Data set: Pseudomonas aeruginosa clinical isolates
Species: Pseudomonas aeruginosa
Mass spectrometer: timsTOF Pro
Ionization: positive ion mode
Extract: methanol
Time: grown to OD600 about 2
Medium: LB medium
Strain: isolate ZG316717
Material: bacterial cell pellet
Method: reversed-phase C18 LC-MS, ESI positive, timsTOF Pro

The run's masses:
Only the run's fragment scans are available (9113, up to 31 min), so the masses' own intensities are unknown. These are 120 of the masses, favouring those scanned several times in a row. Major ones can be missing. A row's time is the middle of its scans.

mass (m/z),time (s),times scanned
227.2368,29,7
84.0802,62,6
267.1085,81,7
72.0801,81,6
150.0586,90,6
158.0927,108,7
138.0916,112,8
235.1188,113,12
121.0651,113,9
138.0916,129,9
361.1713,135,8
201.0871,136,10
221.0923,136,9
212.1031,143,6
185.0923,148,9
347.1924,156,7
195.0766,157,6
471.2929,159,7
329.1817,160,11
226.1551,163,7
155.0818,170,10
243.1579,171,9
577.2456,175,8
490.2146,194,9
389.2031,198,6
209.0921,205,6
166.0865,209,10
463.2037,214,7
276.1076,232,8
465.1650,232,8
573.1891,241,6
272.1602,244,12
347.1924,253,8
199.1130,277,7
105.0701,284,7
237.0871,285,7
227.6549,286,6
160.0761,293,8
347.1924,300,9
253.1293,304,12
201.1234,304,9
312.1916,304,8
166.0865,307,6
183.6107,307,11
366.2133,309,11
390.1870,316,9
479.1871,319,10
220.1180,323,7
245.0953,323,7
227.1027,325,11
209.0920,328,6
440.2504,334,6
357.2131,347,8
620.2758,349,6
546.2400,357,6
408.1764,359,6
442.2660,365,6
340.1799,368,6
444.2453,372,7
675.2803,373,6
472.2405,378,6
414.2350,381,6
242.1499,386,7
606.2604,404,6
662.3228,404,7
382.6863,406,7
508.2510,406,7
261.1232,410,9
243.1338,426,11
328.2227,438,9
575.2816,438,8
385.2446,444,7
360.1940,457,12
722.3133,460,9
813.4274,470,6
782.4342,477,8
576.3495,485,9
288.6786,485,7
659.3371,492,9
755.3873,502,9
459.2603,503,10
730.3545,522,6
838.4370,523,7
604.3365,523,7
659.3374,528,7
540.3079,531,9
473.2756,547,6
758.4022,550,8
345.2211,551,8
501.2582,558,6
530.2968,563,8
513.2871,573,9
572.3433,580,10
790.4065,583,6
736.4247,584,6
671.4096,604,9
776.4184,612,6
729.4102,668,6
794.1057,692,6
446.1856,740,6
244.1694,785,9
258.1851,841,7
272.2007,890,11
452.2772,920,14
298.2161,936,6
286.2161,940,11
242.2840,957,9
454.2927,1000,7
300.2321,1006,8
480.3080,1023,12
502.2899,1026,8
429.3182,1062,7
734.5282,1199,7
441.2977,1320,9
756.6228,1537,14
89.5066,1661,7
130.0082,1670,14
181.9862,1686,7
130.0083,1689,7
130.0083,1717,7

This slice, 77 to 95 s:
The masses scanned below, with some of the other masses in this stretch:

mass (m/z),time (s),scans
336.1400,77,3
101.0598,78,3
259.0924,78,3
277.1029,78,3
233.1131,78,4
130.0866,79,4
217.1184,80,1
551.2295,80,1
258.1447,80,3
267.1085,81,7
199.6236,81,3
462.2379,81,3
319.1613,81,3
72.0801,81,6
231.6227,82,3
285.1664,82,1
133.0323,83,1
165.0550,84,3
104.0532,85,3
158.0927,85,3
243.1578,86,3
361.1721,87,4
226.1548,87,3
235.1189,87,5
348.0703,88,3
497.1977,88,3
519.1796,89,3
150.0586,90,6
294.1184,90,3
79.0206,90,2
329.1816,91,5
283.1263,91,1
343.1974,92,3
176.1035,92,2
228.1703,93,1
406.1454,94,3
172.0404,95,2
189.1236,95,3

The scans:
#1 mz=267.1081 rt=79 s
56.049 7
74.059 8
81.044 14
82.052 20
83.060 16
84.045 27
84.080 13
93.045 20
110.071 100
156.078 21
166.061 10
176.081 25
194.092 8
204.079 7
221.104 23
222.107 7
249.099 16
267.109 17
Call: [M+H]+ of C11H14N4O4; a weak lead is O=C1CCC(C(=O)NC(Cc2cnc[nH]2)C(=O)O)N1 or something close to it. Confidence 0.59.
Annotated peaks:
  m/z 56.049 C3H6N+
  m/z 74.059 C3H8NO+
  m/z 81.044 C4H5N2+
  m/z 83.060 C4H7N2+
  m/z 84.045 C4H6NO+
  m/z 84.080 C5H10N+
  m/z 93.045 C5H5N2+
  m/z 110.071 C5H8N3+
  m/z 156.078 C6H10N3O2+
  m/z 166.061 C7H8N3O2+
  m/z 176.081 C9H10N3O+
  m/z 194.092 C9H12N3O2+
  m/z 221.104 C10H13N4O2+
  m/z 249.099 C11H13N4O3+
  m/z 267.109 C11H15N4O4+ precursor

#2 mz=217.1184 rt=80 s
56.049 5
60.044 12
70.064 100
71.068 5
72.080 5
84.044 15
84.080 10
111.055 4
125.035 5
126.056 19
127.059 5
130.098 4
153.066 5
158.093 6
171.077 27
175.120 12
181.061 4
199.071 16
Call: Likely formula C9H16N2O4 ([M+H]+, ion C9H17N2O4+). Confidence 0.95.
Annotated peaks:
  m/z 56.049 C3H6N+
  m/z 60.044 C2H6NO+
  m/z 70.064 C4H8N+
  m/z 84.044 C4H6NO+
  m/z 84.080 C5H10N+
  m/z 111.055 C5H7N2O+
  m/z 126.056 C6H8NO2+
  m/z 153.066 C7H9N2O2+
  m/z 171.077 C7H11N2O3+

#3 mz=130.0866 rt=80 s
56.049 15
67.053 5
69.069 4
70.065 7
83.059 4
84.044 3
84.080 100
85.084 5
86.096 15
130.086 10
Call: Ion formula C6H12NO2+; adduct and structure open. A better scan would help confirm this. Confidence 0.98.
Annotated peaks:
  m/z 56.049 C3H6N+
  m/z 70.065 C4H8N+
  m/z 84.080 C5H10N+
  m/z 86.096 C5H12N+
  m/z 130.086 C6H12NO2+ precursor

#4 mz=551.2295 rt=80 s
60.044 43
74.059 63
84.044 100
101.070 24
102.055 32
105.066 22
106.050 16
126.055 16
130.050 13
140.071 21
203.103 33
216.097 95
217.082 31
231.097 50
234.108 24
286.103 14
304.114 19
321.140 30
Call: Likely formula C20H34N6O12 ([M+H]+, ion C20H35N6O12+). Confidence 0.99.
Annotated peaks:
  m/z 60.044 C2H6NO+
  m/z 74.059 C3H8NO+
  m/z 84.044 C4H6NO+
  m/z 102.055 C4H8NO2+
  m/z 105.066 C3H9N2O2+
  m/z 106.050 C3H8NO3+
  m/z 126.055 C6H8NO2+
  m/z 130.050 C5H8NO3+
  m/z 140.071 C7H10NO2+
  m/z 216.097 C8H14N3O4+
  m/z 217.082 C8H13N2O5+
  m/z 231.097 C9H15N2O5+
  m/z 234.108 C8H16N3O5+
  m/z 286.103 C11H16N3O6+
  m/z 304.114 C11H18N3O7+
  m/z 321.140 C11H21N4O7+
Ranked candidates for C20H34N6O12 [M+H]+:
  CC(O)C(N)C(=O)NC(CCC(=O)O)C(=O)NC(CO)C(=O)NC(CCC(N)=O)C(=O)NC(CO)C(=O)O (in silico) 0.11
  other 0.89

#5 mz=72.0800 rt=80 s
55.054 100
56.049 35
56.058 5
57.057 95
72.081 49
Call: Likely formula C4H9N ([M+H]+, ion C4H10N+). Confidence 0.90.
Annotated peaks:
  m/z 55.054 C4H7+
  m/z 56.049 C3H6N+
  m/z 72.081 C4H10N+ precursor
Ranked candidates for C4H9N [M+H]+:
  Pyrrolidine, C1CCNC1 0.32
  cyclopropyl(methanidyl)azanium, [CH2-][NH2+]C1CC1 0.06
  methanidyl(prop-2-enyl)azanium, C=CC[NH2+][CH2-] 0.05
  1-methanidylazetidin-1-ium, [CH2-][NH+]1CCC1 0.05
  N-methylprop-1-en-2-amine, C=C(C)NC 0.04
  other 0.48

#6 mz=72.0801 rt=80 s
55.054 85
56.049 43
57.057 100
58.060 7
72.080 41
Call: Likely formula C4H9N ([M+H]+, ion C4H10N+). Confidence 0.90.
Annotated peaks:
  m/z 55.054 C4H7+
  m/z 56.049 C3H6N+
  m/z 72.080 C4H10N+ precursor
Ranked candidates for C4H9N [M+H]+:
  Pyrrolidine, C1CCNC1 0.32
  cyclopropyl(methanidyl)azanium, [CH2-][NH2+]C1CC1 0.06
  methanidyl(prop-2-enyl)azanium, C=CC[NH2+][CH2-] 0.05
  1-methanidylazetidin-1-ium, [CH2-][NH+]1CCC1 0.05
  N-methylprop-1-en-2-amine, C=C(C)NC 0.04
  other 0.48

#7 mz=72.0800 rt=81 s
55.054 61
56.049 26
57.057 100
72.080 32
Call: Likely formula C4H9N ([M+H]+, ion C4H10N+). Confidence 0.90.
Annotated peaks:
  m/z 55.054 C4H7+
  m/z 56.049 C3H6N+
  m/z 72.080 C4H10N+ precursor
Ranked candidates for C4H9N [M+H]+:
  Pyrrolidine, C1CCNC1 0.32
  cyclopropyl(methanidyl)azanium, [CH2-][NH2+]C1CC1 0.06
  methanidyl(prop-2-enyl)azanium, C=CC[NH2+][CH2-] 0.05
  1-methanidylazetidin-1-ium, [CH2-][NH+]1CCC1 0.05
  N-methylprop-1-en-2-amine, C=C(C)NC 0.04
  other 0.48

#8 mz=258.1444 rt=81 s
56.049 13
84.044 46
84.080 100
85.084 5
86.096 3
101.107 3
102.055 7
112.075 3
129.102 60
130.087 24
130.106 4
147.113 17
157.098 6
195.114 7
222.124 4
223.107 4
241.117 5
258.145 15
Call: Ion formula C11H20N3O4+; adduct and structure open. Confidence 1.00.
Annotated peaks:
  m/z 56.049 C3H6N+
  m/z 84.044 C4H6NO+
  m/z 84.080 C5H10N+
  m/z 102.055 C4H8NO2+
  m/z 129.102 C6H13N2O+
  m/z 130.087 C6H12NO2+
  m/z 147.113 C6H15N2O2+
  m/z 195.114 C10H15N2O2+
  m/z 222.124 C11H16N3O2+
  m/z 241.117 C11H17N2O4+
  m/z 258.145 C11H20N3O4+ precursor

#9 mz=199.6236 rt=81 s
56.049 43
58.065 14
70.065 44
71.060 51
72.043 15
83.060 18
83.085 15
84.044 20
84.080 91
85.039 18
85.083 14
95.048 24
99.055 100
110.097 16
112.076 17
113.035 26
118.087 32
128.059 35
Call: No annotation.

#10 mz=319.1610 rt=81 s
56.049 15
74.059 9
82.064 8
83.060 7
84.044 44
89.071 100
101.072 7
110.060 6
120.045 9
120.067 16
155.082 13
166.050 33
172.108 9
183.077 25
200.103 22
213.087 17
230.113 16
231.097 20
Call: [M+H]+ of C12H22N4O6; a weak lead is Ala-Gln-Thr, CC(N)C(=O)NC(CCC(N)=O)C(=O)NC(C(=O)O)C(C)O or something close to it. Confidence 0.52. Class: Polypeptides.
Annotated peaks:
  m/z 56.049 C3H6N+
  m/z 83.060 C4H7N2+
  m/z 84.044 C4H6NO+
  m/z 89.071 C3H9N2O+
  m/z 101.072 C4H9N2O+
  m/z 110.060 C6H8NO+
  m/z 120.045 C7H6NO+
  m/z 155.082 C7H11N2O2+
  m/z 166.050 C8H8NO3+
  m/z 172.108 C7H14N3O2+
  m/z 183.077 C8H11N2O3+
  m/z 200.103 C8H14N3O3+
  m/z 213.087 C9H13N2O4+
  m/z 230.113 C9H16N3O4+
  m/z 231.097 C9H15N2O5+
Ranked candidates for C12H22N4O6 [M+H]+:
  Ala-Gln-Thr, CC(N)C(=O)NC(CCC(N)=O)C(=O)NC(C(=O)O)C(C)O 0.37
  other 0.63

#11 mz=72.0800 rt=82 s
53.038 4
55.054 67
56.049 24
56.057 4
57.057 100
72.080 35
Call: Likely formula C4H9N ([M+H]+, ion C4H10N+). Confidence 0.90.
Annotated peaks:
  m/z 55.054 C4H7+
  m/z 56.049 C3H6N+
  m/z 72.080 C4H10N+ precursor
Ranked candidates for C4H9N [M+H]+:
  Pyrrolidine, C1CCNC1 0.32
  cyclopropyl(methanidyl)azanium, [CH2-][NH2+]C1CC1 0.06
  methanidyl(prop-2-enyl)azanium, C=CC[NH2+][CH2-] 0.05
  1-methanidylazetidin-1-ium, [CH2-][NH+]1CCC1 0.05
  N-methylprop-1-en-2-amine, C=C(C)NC 0.04
  other 0.48

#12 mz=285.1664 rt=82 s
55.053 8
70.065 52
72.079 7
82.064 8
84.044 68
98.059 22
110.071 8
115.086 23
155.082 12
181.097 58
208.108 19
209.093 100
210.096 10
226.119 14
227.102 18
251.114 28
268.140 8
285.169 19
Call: Likely formula C11H20N6O3 ([M+H]+, ion C11H21N6O3+). Confidence 0.83. Class: Carboxylic acids and derivatives.
Annotated peaks:
  m/z 55.053 C4H7+
  m/z 70.065 C4H8N+
  m/z 84.044 C4H6NO+
  m/z 98.059 C5H8NO+
  m/z 110.071 C5H8N3+
  m/z 115.086 C5H11N2O+
  m/z 155.082 C7H11N2O2+
  m/z 181.097 C9H13N2O2+
  m/z 208.108 C10H14N3O2+
  m/z 226.119 C10H16N3O3+
  m/z 227.102 C8H13N5O3+•
  m/z 268.140 C11H18N5O3+
  m/z 285.169 C11H21N6O3+ precursor
Ranked candidates for C11H20N6O3 [M+H]+:
  N=C(N)NCCCC1NC(=O)C(CCC(N)=O)NC1=O (in silico) 0.14
  other 0.86

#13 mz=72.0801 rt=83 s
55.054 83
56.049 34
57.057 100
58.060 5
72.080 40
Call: Likely formula C4H9N ([M+H]+, ion C4H10N+). Confidence 0.90.
Annotated peaks:
  m/z 55.054 C4H7+
  m/z 56.049 C3H6N+
  m/z 72.080 C4H10N+ precursor
Ranked candidates for C4H9N [M+H]+:
  Pyrrolidine, C1CCNC1 0.32
  cyclopropyl(methanidyl)azanium, [CH2-][NH2+]C1CC1 0.06
  methanidyl(prop-2-enyl)azanium, C=CC[NH2+][CH2-] 0.05
  1-methanidylazetidin-1-ium, [CH2-][NH+]1CCC1 0.05
  N-methylprop-1-en-2-amine, C=C(C)NC 0.04
  other 0.48

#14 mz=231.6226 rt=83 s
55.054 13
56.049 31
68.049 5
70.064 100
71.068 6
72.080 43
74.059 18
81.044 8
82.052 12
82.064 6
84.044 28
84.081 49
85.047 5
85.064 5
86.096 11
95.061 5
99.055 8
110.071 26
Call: Unknown.

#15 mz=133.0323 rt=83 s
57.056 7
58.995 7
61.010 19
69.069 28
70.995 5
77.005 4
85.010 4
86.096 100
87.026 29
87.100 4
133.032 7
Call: Losses from the precursor: CH2O2 to 87.026. By mass alone: 69.069 C5H9+.

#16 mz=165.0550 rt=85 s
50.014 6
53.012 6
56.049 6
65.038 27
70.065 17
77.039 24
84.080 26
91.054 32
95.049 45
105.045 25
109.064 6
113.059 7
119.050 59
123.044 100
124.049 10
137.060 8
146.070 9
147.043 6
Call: Losses from the precursor: C2H2O to 123.044, CH2O2 to 119.050, C2H2O3 to 91.054. By mass alone: 137.060 C8H9O2+, 123.044 C7H7O2+, 105.045 C6H5N2+, 91.054 C7H7+, 77.039 C6H5+, 65.038 C5H5+. Often a marker: 91.054 (benzyl or tropylium); isomers are possible.

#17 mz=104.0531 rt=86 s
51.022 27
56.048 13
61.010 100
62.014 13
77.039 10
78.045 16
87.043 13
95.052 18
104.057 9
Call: Ion formula C4H10NS+; adduct and structure open. A better scan would help confirm this.

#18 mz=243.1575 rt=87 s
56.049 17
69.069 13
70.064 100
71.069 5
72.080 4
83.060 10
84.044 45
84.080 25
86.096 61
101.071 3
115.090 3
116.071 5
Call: By mass alone: 86.096 C5H12N+, 84.080 C5H10N+, 70.064 C4H8N+, 69.069 C5H9+. Often a marker: 86.096 (leucine or isoleucine immonium), 84.080 (lysine or pipecolate immonium), 70.064 (proline immonium); isomers are possible.

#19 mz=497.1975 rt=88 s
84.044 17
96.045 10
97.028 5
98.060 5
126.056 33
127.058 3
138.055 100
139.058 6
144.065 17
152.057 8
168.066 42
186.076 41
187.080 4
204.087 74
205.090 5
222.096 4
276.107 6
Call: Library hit: (NAG)(NAM)-None; C19H32N2O13; [M+H]+; CC(=O)NC1C(OC2C(CO)OC(O)C(NC(C)=O)C2OC(C)C(=O)O)OC(CO)C(O)C1O.
Annotated peaks:
  m/z 84.044 C4H6NO+
  m/z 98.060 C5H8NO+
  m/z 126.056 C6H8NO2+
  m/z 138.055 C7H8NO2+
  m/z 144.065 C6H10NO3+
  m/z 168.066 C8H10NO3+
  m/z 186.076 C8H12NO4+
  m/z 204.087 C8H14NO5+ HexNAc oxonium
  m/z 276.107 C11H18NO7+ (*C1C(CO)OC(O)C(NC(C)=O)C1OC(C)C(=O)O)

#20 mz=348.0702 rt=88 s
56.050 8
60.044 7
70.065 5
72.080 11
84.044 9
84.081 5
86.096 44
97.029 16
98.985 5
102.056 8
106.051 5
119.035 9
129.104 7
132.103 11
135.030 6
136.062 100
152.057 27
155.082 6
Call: Likely adenosine 5'-monophosphate, Nc1ncnc2c1ncn2C1OC(COP(=O)(O)O)C(O)C1O or a close isomer (C10H14N5O7P, [M+H]+). Confidence 0.82. Class: Purine nucleotides.
Annotated peaks:
  m/z 56.050 C3H6N+
  m/z 60.044 C2H6NO+
  m/z 70.065 C4H8N+
  m/z 72.080 C4H10N+
  m/z 84.044 C4H6NO+
  m/z 84.081 C5H10N+
  m/z 86.096 C5H12N+
  m/z 97.029 C5H5O2+
  m/z 102.056 C4H8NO2+
  m/z 119.035 C5H3N4+
  m/z 135.030 C5H3N4O+
  m/z 136.062 C5H6N5+
  m/z 152.057 C5H6N5O+
  m/z 155.082 C7H11N2O2+
Ranked candidates for C10H14N5O7P [M+H]+:
  adenosine 5'-monophosphate, Nc1ncnc2c1ncn2C1OC(COP(=O)(O)O)C(O)C1O 0.25
  2'-Adenylic acid, Nc1ncnc2c1ncn2C1OC(CO)C(O)C1OP(=O)(O)O 0.10
  3'-AMP, Nc1ncnc2c1ncn2C1OC(CO)C(OP(=O)(O)O)C1O 0.04
  Alpha-adenosine monophosphate, Nc1ncnc2ncn(C3OC(COP(=O)(O)O)C(O)C3O)c12 0.03
  other 0.58

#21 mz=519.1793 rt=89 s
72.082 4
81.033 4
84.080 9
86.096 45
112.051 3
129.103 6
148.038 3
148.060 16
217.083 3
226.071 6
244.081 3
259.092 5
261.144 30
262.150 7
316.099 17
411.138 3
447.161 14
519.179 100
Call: Comes out with scan 19, and the two masses fit one molecule, C19H32N2O13, as [M+H]+ there and [M+Na]+ here. [M+Na]+ of C19H32N2O13; a weak lead is (NAG)(NAM)-None, CC(=O)NC1C(OC2C(CO)OC(O)C(NC(C)=O)C2OC(C)C(=O)O)OC(CO)C(O)C1O or something close to it. A better scan would help confirm this. Confidence 0.69.
Annotated peaks:
  m/z 81.033 C5H5O+
  m/z 84.080 C5H10N+
  m/z 86.096 C5H12N+
  m/z 129.103 C6H13N2O+
  m/z 148.038 C6H7NNaO2+
  m/z 148.060 C5H10NO4+
  m/z 226.071 C10H12NO5+
  m/z 244.081 C10H14NO6+
  m/z 259.092 C10H15N2O6+
  m/z 261.144 C11H21N2O5+
  m/z 316.099 C11H19NNaO8+
  m/z 519.179 C19H32N2NaO13+ precursor
Ranked candidates for C19H32N2O13 [M+Na]+:
  (NAG)(NAM)-None, CC(=O)NC1C(OC2C(CO)OC(O)C(NC(C)=O)C2OC(C)C(=O)O)OC(CO)C(O)C1O 0.27
  beta-MurNAc-(1->4)-GlcpNAc, CC(=O)NC1C(O)OC(CO)C(OC2OC(CO)C(O)C(OC(C)C(=O)O)C2NC(C)=O)C1O 0.09
  other 0.64

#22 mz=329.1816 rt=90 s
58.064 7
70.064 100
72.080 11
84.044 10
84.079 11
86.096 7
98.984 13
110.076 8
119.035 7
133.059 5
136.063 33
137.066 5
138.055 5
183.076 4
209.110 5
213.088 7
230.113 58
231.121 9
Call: [M+H]+ of C14H24N4O5; a weak lead is Val-Pro-Asn, CC(C)C(N)C(=O)N1CCCC1C(=O)NC(CC(N)=O)C(=O)O or something close to it. Confidence 0.51.
Annotated peaks:
  m/z 58.064 C3H8N+
  m/z 70.064 C4H8N+
  m/z 72.080 C4H10N+
  m/z 84.044 C4H6NO+
  m/z 86.096 C5H12N+
  m/z 136.063 C7H8N2O+•
  m/z 138.055 C7H8NO2+
  m/z 183.076 C8H11N2O3+
  m/z 213.088 C9H13N2O4+
  m/z 230.113 C9H16N3O4+
Ranked candidates for C14H24N4O5 [M+H]+:
  Val-Pro-Asn, CC(C)C(N)C(=O)N1CCCC1C(=O)NC(CC(N)=O)C(=O)O 0.33
  other 0.67

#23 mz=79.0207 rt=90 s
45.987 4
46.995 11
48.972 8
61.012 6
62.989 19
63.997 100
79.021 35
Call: Likely Dimethyl sulfoxide, C[S+](C)[O-] (C2H6OS, [M+H]+). Confidence 0.78.
Annotated peaks:
  m/z 46.995 CH3S+
  m/z 61.012 C2H5S+
  m/z 79.021 C2H7OS+ precursor
Ranked candidates for C2H6OS [M+H]+:
  Dimethyl sulfoxide, C[S+](C)[O-] 0.78
  other 0.22

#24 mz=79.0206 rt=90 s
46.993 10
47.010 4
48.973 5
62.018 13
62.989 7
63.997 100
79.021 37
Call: Likely Dimethyl sulfoxide, C[S+](C)[O-] (C2H6OS, [M+H]+). Confidence 0.78.
Annotated peaks:
  m/z 48.973 HOS+
  m/z 62.989 CH3OS+
  m/z 79.021 C2H7OS+ precursor
Ranked candidates for C2H6OS [M+H]+:
  Dimethyl sulfoxide, C[S+](C)[O-] 0.78
  other 0.22

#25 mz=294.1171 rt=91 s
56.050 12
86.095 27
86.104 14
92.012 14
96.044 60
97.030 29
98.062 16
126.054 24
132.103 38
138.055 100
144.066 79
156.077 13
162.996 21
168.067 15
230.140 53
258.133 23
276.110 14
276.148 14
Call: [M+H]+ of C11H19NO8; a weak lead is N-Acetylmuramic Acid, CC(=O)NC1C(O)OC(CO)C(O)C1OC(C)C(=O)O or something close to it.

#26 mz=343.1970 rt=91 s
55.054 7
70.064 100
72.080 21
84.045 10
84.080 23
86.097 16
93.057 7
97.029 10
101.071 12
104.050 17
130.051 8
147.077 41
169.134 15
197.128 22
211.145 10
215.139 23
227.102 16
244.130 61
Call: [M+H]+ of C15H26N4O5; a weak lead is Val-Pro-Gln, CC(C)C(N)C(=O)N1CCCC1C(=O)NC(CCC(N)=O)C(=O)O or something close to it. Confidence 0.52. Class: Carboxylic acids and derivatives.
Annotated peaks:
  m/z 55.054 C4H7+
  m/z 70.064 C4H8N+
  m/z 72.080 C4H10N+
  m/z 84.045 C4H6NO+
  m/z 84.080 C5H10N+
  m/z 86.097 C5H12N+
  m/z 97.029 C5H5O2+
  m/z 101.071 C4H9N2O+
  m/z 104.050 C7H6N+
  m/z 130.051 C5H8NO3+
  m/z 147.077 C5H11N2O3+
  m/z 169.134 C9H17N2O+
  m/z 197.128 C10H17N2O2+
  m/z 215.139 C10H19N2O3+
  m/z 227.102 C10H15N2O4+
  m/z 244.130 C10H18N3O4+
Ranked candidates for C15H26N4O5 [M+H]+:
  Val-Pro-Gln, CC(C)C(N)C(=O)N1CCCC1C(=O)NC(CCC(N)=O)C(=O)O 0.38
  other 0.62

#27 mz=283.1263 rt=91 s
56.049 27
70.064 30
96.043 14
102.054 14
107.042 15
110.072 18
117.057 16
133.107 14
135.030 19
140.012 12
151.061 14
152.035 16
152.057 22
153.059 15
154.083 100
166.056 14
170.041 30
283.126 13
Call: Likely Leu-Glu, CC(C)CC(N)C(=O)NC(CCC(=O)O)C(=O)O or a close isomer (C11H20N2O5, [M+Na]+). Confidence 0.81. Class: Carboxylic acids and derivatives. This ion alone may not settle the call.
Annotated peaks:
  m/z 56.049 C3H6N+
  m/z 117.057 C8H7N+•
  m/z 151.061 C5H11O5+
  m/z 152.035 C7H6NO3+
  m/z 152.057 C7H8N2O2+•
  m/z 154.083 C6H13NNaO2+
  m/z 283.126 C11H20N2NaO5+ precursor

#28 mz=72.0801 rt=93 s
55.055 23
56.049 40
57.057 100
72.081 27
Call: Likely formula C4H9N ([M+H]+, ion C4H10N+). Confidence 0.88.
Annotated peaks:
  m/z 55.055 C4H7+
  m/z 56.049 C3H6N+
  m/z 72.081 C4H10N+ precursor
Ranked candidates for C4H9N [M+H]+:
  Pyrrolidine, C1CCNC1 0.32
  cyclopropyl(methanidyl)azanium, [CH2-][NH2+]C1CC1 0.06
  methanidyl(prop-2-enyl)azanium, C=CC[NH2+][CH2-] 0.05
  1-methanidylazetidin-1-ium, [CH2-][NH+]1CCC1 0.05
  N-methylprop-1-en-2-amine, C=C(C)NC 0.04
  other 0.48

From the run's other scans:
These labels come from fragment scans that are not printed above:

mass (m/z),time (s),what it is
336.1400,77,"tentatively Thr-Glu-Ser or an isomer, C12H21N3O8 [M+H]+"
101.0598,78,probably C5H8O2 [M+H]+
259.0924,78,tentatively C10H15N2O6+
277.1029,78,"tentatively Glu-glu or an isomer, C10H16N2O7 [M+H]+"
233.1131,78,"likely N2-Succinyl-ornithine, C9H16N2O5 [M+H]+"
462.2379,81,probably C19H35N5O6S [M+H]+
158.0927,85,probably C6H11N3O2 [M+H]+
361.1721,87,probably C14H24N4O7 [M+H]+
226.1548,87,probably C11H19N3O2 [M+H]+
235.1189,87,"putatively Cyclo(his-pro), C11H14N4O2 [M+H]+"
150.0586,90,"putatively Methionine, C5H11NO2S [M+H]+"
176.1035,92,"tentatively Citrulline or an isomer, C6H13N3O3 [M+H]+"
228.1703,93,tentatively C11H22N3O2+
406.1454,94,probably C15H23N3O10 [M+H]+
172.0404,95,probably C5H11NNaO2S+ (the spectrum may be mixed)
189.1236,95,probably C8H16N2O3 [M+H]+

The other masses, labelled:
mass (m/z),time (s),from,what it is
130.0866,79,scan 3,probably C6H12NO2+
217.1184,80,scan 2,probably C9H16N2O4 [M+H]+
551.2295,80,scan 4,probably C20H34N6O12 [M+H]+
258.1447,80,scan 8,C11H20N3O4+
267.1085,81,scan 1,"tentatively O=C1CCC(C(=O)NC(Cc2cnc[nH]2)C(=O)O)N1 or an isomer, C11H14N4O4 [M+H]+"
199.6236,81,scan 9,not assigned
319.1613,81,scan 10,"tentatively Ala-Gln-Thr or an isomer, C12H22N4O6 [M+H]+"
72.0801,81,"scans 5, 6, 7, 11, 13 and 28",probably C4H9N [M+H]+
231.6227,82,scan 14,not assigned
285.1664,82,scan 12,probably C11H20N6O3 [M+H]+
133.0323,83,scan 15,not assigned
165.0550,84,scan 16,not assigned
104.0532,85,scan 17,probably C4H10NS+
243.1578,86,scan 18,not assigned
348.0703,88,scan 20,"likely adenosine 5'-monophosphate or an isomer, C10H14N5O7P [M+H]+"
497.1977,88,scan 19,"putatively (NAG)(NAM)-None, C19H32N2O13 [M+H]+"
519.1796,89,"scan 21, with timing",probably [M+Na]+ of the molecule that gives 497.1977 (putatively (NAG)(NAM)-None)
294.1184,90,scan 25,"tentatively N-Acetylmuramic Acid or an isomer, C11H19NO8 [M+H]+"
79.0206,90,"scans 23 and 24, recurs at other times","likely Dimethyl sulfoxide, C2H6OS [M+H]+, usually a lab contaminant (perhaps background, or a peak's tail)"
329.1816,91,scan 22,"tentatively Val-Pro-Asn or an isomer, C14H24N4O5 [M+H]+"
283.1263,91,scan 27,"likely Leu-Glu or an isomer, C11H20N2O5 [M+Na]+"
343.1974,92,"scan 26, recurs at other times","tentatively Val-Pro-Gln or an isomer, C15H26N4O5 [M+H]+ (perhaps background, or a peak's tail)"

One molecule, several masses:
- At 88 s, 2 masses probably come from one molecule, putatively (NAG)(NAM)-None (C19H32N2O13): 497.1977 [M+H]+ and 519.1796 [M+Na]+.